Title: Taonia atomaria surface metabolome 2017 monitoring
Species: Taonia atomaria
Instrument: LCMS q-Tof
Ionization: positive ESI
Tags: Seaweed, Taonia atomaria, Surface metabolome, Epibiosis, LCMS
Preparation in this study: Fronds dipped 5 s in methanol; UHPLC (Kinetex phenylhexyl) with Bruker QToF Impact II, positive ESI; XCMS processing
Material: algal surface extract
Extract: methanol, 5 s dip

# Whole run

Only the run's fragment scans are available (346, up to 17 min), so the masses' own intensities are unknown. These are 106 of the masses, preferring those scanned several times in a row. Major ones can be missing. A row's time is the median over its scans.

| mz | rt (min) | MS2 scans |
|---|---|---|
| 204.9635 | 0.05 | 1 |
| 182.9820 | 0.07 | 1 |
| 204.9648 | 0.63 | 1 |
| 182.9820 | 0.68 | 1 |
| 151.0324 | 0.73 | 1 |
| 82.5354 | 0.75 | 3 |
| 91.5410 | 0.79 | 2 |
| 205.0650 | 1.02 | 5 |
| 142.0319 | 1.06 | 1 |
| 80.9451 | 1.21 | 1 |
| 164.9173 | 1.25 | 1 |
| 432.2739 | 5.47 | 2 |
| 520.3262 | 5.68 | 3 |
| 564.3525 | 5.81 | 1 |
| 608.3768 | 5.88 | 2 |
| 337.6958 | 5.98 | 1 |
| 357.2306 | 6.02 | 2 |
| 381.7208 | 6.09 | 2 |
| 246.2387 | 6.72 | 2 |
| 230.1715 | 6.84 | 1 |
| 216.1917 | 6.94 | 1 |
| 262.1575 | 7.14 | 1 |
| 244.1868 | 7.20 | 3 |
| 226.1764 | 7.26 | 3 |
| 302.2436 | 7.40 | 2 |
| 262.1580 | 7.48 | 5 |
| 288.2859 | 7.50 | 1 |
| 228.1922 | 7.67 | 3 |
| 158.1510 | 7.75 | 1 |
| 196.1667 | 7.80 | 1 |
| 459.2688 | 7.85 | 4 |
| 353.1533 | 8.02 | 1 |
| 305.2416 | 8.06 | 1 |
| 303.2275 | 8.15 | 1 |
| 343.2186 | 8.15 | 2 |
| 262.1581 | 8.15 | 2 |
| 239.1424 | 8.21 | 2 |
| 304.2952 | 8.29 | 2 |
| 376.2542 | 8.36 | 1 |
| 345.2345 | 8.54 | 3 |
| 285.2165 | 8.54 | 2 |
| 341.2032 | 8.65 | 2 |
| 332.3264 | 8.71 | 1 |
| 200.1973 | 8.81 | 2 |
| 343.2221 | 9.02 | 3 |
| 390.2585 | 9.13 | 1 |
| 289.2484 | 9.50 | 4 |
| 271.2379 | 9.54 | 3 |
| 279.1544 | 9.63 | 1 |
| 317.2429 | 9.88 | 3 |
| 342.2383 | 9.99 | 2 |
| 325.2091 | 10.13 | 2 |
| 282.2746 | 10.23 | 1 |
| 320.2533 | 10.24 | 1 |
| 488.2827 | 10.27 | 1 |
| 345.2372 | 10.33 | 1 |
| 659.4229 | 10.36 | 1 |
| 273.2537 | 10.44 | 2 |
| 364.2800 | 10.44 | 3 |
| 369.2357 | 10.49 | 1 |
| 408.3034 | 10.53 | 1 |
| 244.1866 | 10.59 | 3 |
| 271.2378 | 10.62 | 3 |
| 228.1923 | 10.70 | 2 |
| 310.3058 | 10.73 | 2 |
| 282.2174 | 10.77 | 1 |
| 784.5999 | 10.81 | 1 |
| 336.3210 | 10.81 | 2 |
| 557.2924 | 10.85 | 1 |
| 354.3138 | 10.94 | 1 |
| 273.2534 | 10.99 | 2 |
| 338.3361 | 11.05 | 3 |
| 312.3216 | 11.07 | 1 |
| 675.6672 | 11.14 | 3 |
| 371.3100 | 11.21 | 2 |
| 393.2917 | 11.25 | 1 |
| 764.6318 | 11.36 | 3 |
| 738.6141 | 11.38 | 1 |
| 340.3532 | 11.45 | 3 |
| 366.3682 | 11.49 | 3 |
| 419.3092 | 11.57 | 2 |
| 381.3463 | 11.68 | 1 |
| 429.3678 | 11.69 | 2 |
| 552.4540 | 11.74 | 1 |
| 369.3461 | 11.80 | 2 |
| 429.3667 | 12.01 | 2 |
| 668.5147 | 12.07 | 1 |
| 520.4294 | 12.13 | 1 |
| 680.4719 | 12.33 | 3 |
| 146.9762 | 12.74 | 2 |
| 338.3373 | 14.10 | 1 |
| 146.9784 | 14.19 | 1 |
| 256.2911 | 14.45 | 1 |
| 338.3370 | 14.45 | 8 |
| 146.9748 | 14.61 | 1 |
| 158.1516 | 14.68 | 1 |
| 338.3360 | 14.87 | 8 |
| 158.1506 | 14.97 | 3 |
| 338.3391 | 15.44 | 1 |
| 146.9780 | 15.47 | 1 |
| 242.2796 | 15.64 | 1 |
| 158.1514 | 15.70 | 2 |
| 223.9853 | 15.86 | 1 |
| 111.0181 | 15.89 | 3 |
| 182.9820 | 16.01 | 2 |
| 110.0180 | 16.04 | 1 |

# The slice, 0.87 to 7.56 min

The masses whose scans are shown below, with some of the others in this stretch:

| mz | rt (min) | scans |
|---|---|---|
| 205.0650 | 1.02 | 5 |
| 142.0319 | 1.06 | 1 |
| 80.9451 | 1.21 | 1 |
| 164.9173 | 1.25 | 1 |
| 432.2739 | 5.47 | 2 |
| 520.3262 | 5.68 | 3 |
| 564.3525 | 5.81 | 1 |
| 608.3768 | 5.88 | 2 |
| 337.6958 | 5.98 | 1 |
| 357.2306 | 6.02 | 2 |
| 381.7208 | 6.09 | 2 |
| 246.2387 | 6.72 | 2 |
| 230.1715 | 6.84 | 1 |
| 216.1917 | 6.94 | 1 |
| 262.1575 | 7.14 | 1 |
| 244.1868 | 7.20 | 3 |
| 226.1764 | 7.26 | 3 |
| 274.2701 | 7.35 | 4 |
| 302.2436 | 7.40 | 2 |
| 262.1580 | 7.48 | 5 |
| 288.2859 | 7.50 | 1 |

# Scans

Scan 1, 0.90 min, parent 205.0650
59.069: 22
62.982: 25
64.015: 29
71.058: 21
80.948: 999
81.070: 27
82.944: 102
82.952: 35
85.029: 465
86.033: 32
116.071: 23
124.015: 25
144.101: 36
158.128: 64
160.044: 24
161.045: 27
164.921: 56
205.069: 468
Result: Small ions: 85.029 C4H5O2+.

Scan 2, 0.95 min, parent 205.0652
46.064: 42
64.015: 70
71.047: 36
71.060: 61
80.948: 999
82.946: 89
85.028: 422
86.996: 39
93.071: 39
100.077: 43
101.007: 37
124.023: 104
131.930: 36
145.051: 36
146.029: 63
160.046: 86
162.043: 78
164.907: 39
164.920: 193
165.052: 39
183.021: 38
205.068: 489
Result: Tentative composition C6H14NaO6+. This spectrum alone may not be enough to confirm it. Much of the strong signal is not assigned to this ion.

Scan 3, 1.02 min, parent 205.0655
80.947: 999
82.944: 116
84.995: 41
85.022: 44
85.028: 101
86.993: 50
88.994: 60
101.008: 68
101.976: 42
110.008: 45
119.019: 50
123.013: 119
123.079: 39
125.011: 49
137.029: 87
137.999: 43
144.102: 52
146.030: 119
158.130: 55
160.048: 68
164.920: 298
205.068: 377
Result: Tentative composition C6H14NaO6+. This spectrum alone may not be enough to confirm it. Much of the strong signal is not assigned to this ion.

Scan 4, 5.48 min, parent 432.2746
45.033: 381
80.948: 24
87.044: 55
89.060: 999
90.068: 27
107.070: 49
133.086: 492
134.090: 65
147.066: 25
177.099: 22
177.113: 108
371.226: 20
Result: [M+NH4]+ of C18H38O10, probably Nonaethylene glycol, OCCOCCOCCOCCOCCOCCOCCOCCOCCO. Confidence 0.80. Likely class: Organooxygen compounds.
Ranked candidates for C18H38O10 [M+NH4]+:
  Nonaethylene glycol, OCCOCCOCCOCCOCCOCCOCCOCCOCCO 0.80
  not listed 0.20
Assigned peaks:
  177.113 C8H17O4+ (piece *CCOCCOCCOCCO)
  133.086 C6H13O3+ (piece *CCOCCOCCO)
  107.070 C4H11O3+ (piece *OCCOCCO)
  89.060 C4H9O2+ (piece *CCOCCO)
  87.044 C4H7O2+
  45.033 C2H5O+

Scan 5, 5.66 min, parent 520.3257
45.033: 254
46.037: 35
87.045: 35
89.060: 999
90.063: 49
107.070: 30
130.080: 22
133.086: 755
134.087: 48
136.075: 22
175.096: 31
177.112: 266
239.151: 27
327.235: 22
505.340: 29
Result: [M+NH4]+ of C22H46O12: undecaethylene glycol, OCCOCCOCCOCCOCCOCCOCCOCCOCCOCCOCCO. Confidence 0.94. Likely class: Organooxygen compounds.
Ranked candidates for C22H46O12 [M+NH4]+:
  undecaethylene glycol, OCCOCCOCCOCCOCCOCCOCCOCCOCCOCCOCCO 0.94
  not listed 0.06
Assigned peaks:
  177.112 C8H17O4+ (piece *CCOCCOCCOCCO)
  133.086 C6H13O3+ (piece *CCOCCOCCO)
  89.060 C4H9O2+ (piece *CCOCCO)
  45.033 C2H5O+

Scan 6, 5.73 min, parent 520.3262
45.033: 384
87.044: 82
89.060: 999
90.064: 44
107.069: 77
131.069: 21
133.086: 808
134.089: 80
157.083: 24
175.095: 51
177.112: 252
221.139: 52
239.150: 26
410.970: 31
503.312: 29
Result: [M+NH4]+ of C22H46O12: undecaethylene glycol, OCCOCCOCCOCCOCCOCCOCCOCCOCCOCCOCCO. Confidence 0.94. Likely class: Organooxygen compounds.
Ranked candidates for C22H46O12 [M+NH4]+:
  undecaethylene glycol, OCCOCCOCCOCCOCCOCCOCCOCCOCCOCCOCCO 0.94
  not listed 0.06
Assigned peaks:
  221.139 C10H21O5+ (piece *CCOCCOCCOCCOCCO)
  177.112 C8H17O4+ (piece *CCOCCOCCOCCO)
  133.086 C6H13O3+ (piece *CCOCCOCCO)
  107.069 C4H11O3+ (piece *OCCOCCO)
  89.060 C4H9O2+ (piece *CCOCCO)
  87.044 C4H7O2+
  45.033 C2H5O+

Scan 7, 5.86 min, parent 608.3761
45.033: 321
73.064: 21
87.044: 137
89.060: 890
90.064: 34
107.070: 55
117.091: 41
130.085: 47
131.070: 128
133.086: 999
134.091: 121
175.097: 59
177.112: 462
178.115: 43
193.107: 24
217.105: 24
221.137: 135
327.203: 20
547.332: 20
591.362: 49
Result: [M+NH4]+ of C26H54O14: HO-PEG13-OH, OCCOCCOCCOCCOCCOCCOCCOCCOCCOCCOCCOCCOCCO. Confidence 0.92. Likely class: Organooxygen compounds.
Ranked candidates for C26H54O14 [M+NH4]+:
  HO-PEG13-OH, OCCOCCOCCOCCOCCOCCOCCOCCOCCOCCOCCOCCOCCO 0.92
  not listed 0.08
Assigned peaks:
  221.137 C10H21O5+ (piece *CCOCCOCCOCCOCCO)
  177.112 C8H17O4+ (piece *CCOCCOCCOCCO)
  175.097 C8H15O4+
  133.086 C6H13O3+ (piece *CCOCCOCCO)
  131.070 C6H11O3+
  117.091 C6H13O2+
  107.070 C4H11O3+ (piece *OCCOCCO)
  89.060 C4H9O2+ (piece *CCOCCO)
  87.044 C4H7O2+
  45.033 C2H5O+

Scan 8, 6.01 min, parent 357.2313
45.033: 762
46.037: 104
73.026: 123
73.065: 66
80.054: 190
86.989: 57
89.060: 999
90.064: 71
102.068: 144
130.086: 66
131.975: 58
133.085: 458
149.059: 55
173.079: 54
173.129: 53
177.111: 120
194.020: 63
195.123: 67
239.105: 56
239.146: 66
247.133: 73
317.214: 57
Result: Small ions: 130.086 C6H12NO2+, 89.060 C4H9O2+, 45.033 C2H5O+. Commonly read as 89.060 (polyethylene glycol unit), though other structures fit.

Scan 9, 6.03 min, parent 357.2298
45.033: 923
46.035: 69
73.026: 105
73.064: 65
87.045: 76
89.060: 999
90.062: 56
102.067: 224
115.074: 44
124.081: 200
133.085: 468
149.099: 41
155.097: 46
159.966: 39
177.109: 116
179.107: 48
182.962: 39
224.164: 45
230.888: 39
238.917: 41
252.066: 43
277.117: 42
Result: Small ions: 89.060 C4H9O2+, 87.045 C4H7O2+, 45.033 C2H5O+. Commonly read as 89.060 (polyethylene glycol unit), though other structures fit.

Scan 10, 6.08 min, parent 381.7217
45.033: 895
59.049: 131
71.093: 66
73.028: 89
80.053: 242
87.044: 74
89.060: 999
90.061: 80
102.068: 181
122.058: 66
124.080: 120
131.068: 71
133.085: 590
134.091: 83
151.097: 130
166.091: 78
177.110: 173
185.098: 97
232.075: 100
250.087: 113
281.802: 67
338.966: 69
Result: Small ions: 89.060 C4H9O2+, 87.044 C4H7O2+, 73.028 C3H5O2+, 59.049 C3H7O+, 45.033 C2H5O+. Commonly read as 89.060 (polyethylene glycol unit), though other structures fit.

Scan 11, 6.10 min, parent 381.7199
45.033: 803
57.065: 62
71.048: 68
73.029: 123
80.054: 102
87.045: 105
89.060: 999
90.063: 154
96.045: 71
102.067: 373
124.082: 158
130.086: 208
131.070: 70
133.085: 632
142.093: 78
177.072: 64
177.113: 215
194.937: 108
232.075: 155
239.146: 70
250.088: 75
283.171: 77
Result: Small ions: 131.070 C6H11O3+, 96.045 C5H6NO+, 89.060 C4H9O2+, 73.029 C3H5O2+, 45.033 C2H5O+. Commonly read as 89.060 (polyethylene glycol unit), though other structures fit.

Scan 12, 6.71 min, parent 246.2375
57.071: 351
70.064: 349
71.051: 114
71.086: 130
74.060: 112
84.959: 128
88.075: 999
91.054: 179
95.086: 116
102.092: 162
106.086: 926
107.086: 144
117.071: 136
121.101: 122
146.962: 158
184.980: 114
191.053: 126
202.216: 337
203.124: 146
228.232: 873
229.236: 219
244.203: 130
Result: Unassigned.

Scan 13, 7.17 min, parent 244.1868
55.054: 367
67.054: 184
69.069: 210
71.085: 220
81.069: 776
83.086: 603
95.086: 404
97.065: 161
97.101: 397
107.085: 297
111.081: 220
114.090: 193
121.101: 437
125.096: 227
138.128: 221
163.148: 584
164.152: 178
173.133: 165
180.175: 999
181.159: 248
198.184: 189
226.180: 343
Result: Ion C13H26NO3+, likely [M+H]+ of C13H25NO3; structure open. Confidence 0.98. Likely class: Fatty Acyls.
Ranked candidates for C13H25NO3 [M+H]+:
  13-amino-13-oxotridecanoic acid, NC(=O)CCCCCCCCCCCC(=O)O (in silico) 0.19
  not listed 0.81
Assigned peaks:
  226.180 C13H24NO2+
  198.184 C12H24NO+
  181.159 C12H21O+
  180.175 C12H22N+
  173.133 C13H17+
  163.148 C12H19+
  138.128 C9H16N+
  125.096 C8H13O+
  114.090 C6H12NO+
  111.081 C7H11O+
  107.085 C8H11+
  97.101 C7H13+
  97.065 C6H9O+
  95.086 C7H11+
  83.086 C6H11+
  81.069 C6H9+
  71.085 C5H11+
  67.054 C5H7+
  55.054 C4H7+

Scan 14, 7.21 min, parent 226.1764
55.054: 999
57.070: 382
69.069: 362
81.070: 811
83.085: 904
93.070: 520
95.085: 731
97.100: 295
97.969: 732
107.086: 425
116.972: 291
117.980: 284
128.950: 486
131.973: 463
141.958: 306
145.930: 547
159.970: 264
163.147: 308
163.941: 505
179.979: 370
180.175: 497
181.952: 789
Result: Small ions: 57.070 C4H9+.

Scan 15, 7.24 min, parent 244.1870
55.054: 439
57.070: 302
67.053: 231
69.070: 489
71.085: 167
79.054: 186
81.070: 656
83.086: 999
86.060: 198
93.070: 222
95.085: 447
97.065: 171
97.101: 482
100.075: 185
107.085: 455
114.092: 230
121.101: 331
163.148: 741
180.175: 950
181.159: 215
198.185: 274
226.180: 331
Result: Ion C13H26NO3+, likely [M+H]+ of C13H25NO3; structure open. Confidence 0.99. Likely class: Fatty Acyls.
Ranked candidates for C13H25NO3 [M+H]+:
  13-amino-13-oxotridecanoic acid, NC(=O)CCCCCCCCCCCC(=O)O (in silico) 0.19
  not listed 0.81
Assigned peaks:
  226.180 C13H24NO2+
  198.185 C12H24NO+
  181.159 C12H21O+
  180.175 C12H22N+
  163.148 C12H19+
  114.092 C6H12NO+
  107.085 C8H11+
  100.075 C5H10NO+
  97.101 C7H13+
  97.065 C6H9O+
  95.085 C7H11+
  93.070 C7H9+
  86.060 C4H8NO+
  83.086 C6H11+
  81.070 C6H9+
  79.054 C6H7+
  71.085 C5H11+
  69.070 C5H9+
  67.053 C5H7+
  57.070 C4H9+
  55.054 C4H7+

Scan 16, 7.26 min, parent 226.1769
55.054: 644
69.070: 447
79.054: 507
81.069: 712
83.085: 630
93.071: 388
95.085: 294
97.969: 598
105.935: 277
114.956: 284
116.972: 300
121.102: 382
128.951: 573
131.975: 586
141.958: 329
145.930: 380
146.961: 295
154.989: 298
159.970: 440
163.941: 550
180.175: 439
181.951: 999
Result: Tentative composition C13H24NO2+. Another ion of the same compound would help confirm this. Much of the strong signal is not assigned to this ion.

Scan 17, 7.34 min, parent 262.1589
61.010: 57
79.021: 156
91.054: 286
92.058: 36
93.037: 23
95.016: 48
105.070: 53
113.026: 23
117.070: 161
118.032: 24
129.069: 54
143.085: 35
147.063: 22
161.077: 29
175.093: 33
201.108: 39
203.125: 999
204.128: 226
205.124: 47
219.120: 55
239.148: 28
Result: Small ions: 129.069 C10H9+, 117.070 C9H9+, 105.070 C8H9+, 91.054 C7H7+. Commonly read as 91.054 (benzyl or tropylium), though other structures fit.

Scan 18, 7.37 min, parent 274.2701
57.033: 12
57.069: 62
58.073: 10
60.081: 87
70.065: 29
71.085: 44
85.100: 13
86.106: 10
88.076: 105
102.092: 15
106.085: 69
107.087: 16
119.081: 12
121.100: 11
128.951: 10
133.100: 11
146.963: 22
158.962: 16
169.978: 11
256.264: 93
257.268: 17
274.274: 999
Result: Tentatively Lauryldiethanolamine, CCCCCCCCCCCCN(CCO)CCO or a related isomer (C16H35NO2, [M+H]+). A better scan would help confirm this. Confidence 0.51.
Assigned peaks:
  274.274 C16H36NO2+ (precursor)
  256.264 C16H34NO+
  106.085 C4H12NO2+
  102.092 C5H12NO+
  88.076 C4H10NO+
  85.100 C6H13+
  71.085 C5H11+
  70.065 C4H8N+
  60.081 C3H10N+
  57.069 C4H9+
  57.033 C3H5O+

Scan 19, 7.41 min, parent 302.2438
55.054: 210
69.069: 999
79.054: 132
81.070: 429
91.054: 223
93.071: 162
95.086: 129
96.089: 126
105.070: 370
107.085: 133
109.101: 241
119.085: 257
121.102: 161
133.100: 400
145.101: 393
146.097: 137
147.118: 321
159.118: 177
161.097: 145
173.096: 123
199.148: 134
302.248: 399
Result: Ion formula C20H32NO+; adduct and structure open. Confidence 0.99.
Assigned peaks:
  302.248 C20H32NO+ (precursor)
  199.148 C15H19+
  173.096 C12H13O+
  161.097 C11H13O+
  147.118 C11H15+
  146.097 C10H12N+
  145.101 C11H13+
  133.100 C10H13+
  119.085 C9H11+
  109.101 C8H13+
  107.085 C8H11+
  105.070 C8H9+
  95.086 C7H11+
  93.071 C7H9+
  91.054 C7H7+
  81.070 C6H9+
  79.054 C6H7+
  69.069 C5H9+
  55.054 C4H7+

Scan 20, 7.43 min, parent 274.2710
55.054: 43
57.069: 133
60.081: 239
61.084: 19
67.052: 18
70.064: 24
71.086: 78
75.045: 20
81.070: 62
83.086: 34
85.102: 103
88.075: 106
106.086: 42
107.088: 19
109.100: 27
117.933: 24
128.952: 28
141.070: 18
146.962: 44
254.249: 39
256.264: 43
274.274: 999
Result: Tentative composition C16H36NO2+. Confidence 0.80.
Assigned peaks:
  274.274 C16H36NO2+ (precursor)
  256.264 C16H34NO+
  106.086 C4H12NO2+
  88.075 C4H10NO+
  85.102 C6H13+
  83.086 C6H11+
  81.070 C6H9+
  75.045 C3H7O2+
  71.086 C5H11+
  60.081 C3H10N+
  57.069 C4H9+
  55.054 C4H7+

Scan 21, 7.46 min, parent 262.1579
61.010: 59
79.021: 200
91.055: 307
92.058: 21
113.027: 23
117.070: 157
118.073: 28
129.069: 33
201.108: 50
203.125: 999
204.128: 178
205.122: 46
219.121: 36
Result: Small ions: 117.070 C9H9+, 91.055 C7H7+. Commonly read as 91.055 (benzyl or tropylium), though other structures fit.

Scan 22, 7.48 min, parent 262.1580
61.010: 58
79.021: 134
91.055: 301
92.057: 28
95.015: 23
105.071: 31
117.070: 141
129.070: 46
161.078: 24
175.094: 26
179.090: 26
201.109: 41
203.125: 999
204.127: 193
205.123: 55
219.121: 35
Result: Small ions: 117.070 C9H9+, 91.055 C7H7+. Commonly read as 91.055 (benzyl or tropylium), though other structures fit.

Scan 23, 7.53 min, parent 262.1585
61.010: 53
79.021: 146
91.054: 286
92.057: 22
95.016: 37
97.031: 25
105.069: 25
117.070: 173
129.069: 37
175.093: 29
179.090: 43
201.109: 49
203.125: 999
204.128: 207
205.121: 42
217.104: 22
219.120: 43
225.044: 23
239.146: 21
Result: Small ions: 117.070 C9H9+, 91.054 C7H7+. Commonly read as 91.054 (benzyl or tropylium), though other structures fit.

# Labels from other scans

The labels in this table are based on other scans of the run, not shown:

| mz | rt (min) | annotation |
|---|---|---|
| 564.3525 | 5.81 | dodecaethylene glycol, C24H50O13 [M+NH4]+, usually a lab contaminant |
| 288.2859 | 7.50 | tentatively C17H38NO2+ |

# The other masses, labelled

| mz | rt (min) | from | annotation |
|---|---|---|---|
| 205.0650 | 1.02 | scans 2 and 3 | tentatively C6H14NaO6+ (the spectrum may be mixed) |
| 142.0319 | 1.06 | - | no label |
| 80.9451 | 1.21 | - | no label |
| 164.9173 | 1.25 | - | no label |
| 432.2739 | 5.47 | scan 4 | likely Nonaethylene glycol, C18H38O10 [M+NH4]+, usually a lab contaminant |
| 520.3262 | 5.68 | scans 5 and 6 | undecaethylene glycol, C22H46O12 [M+NH4]+, usually a lab contaminant |
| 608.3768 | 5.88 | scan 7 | HO-PEG13-OH, C26H54O14 [M+NH4]+, usually a lab contaminant |
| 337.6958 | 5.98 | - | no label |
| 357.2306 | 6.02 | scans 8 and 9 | no label |
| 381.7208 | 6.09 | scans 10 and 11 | no label |
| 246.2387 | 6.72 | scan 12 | no label |
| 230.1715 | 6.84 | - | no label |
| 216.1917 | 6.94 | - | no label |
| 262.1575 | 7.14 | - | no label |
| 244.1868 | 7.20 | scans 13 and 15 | probably C13H25NO3 [M+H]+ |
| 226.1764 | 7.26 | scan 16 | tentatively C13H24NO2+ (the spectrum may be mixed) |
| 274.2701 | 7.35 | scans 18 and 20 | tentatively Lauryldiethanolamine or an isomer, C16H35NO2 [M+H]+, usually a lab contaminant |
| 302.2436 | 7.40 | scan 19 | C20H32NO+ |
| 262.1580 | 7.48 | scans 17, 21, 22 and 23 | no label |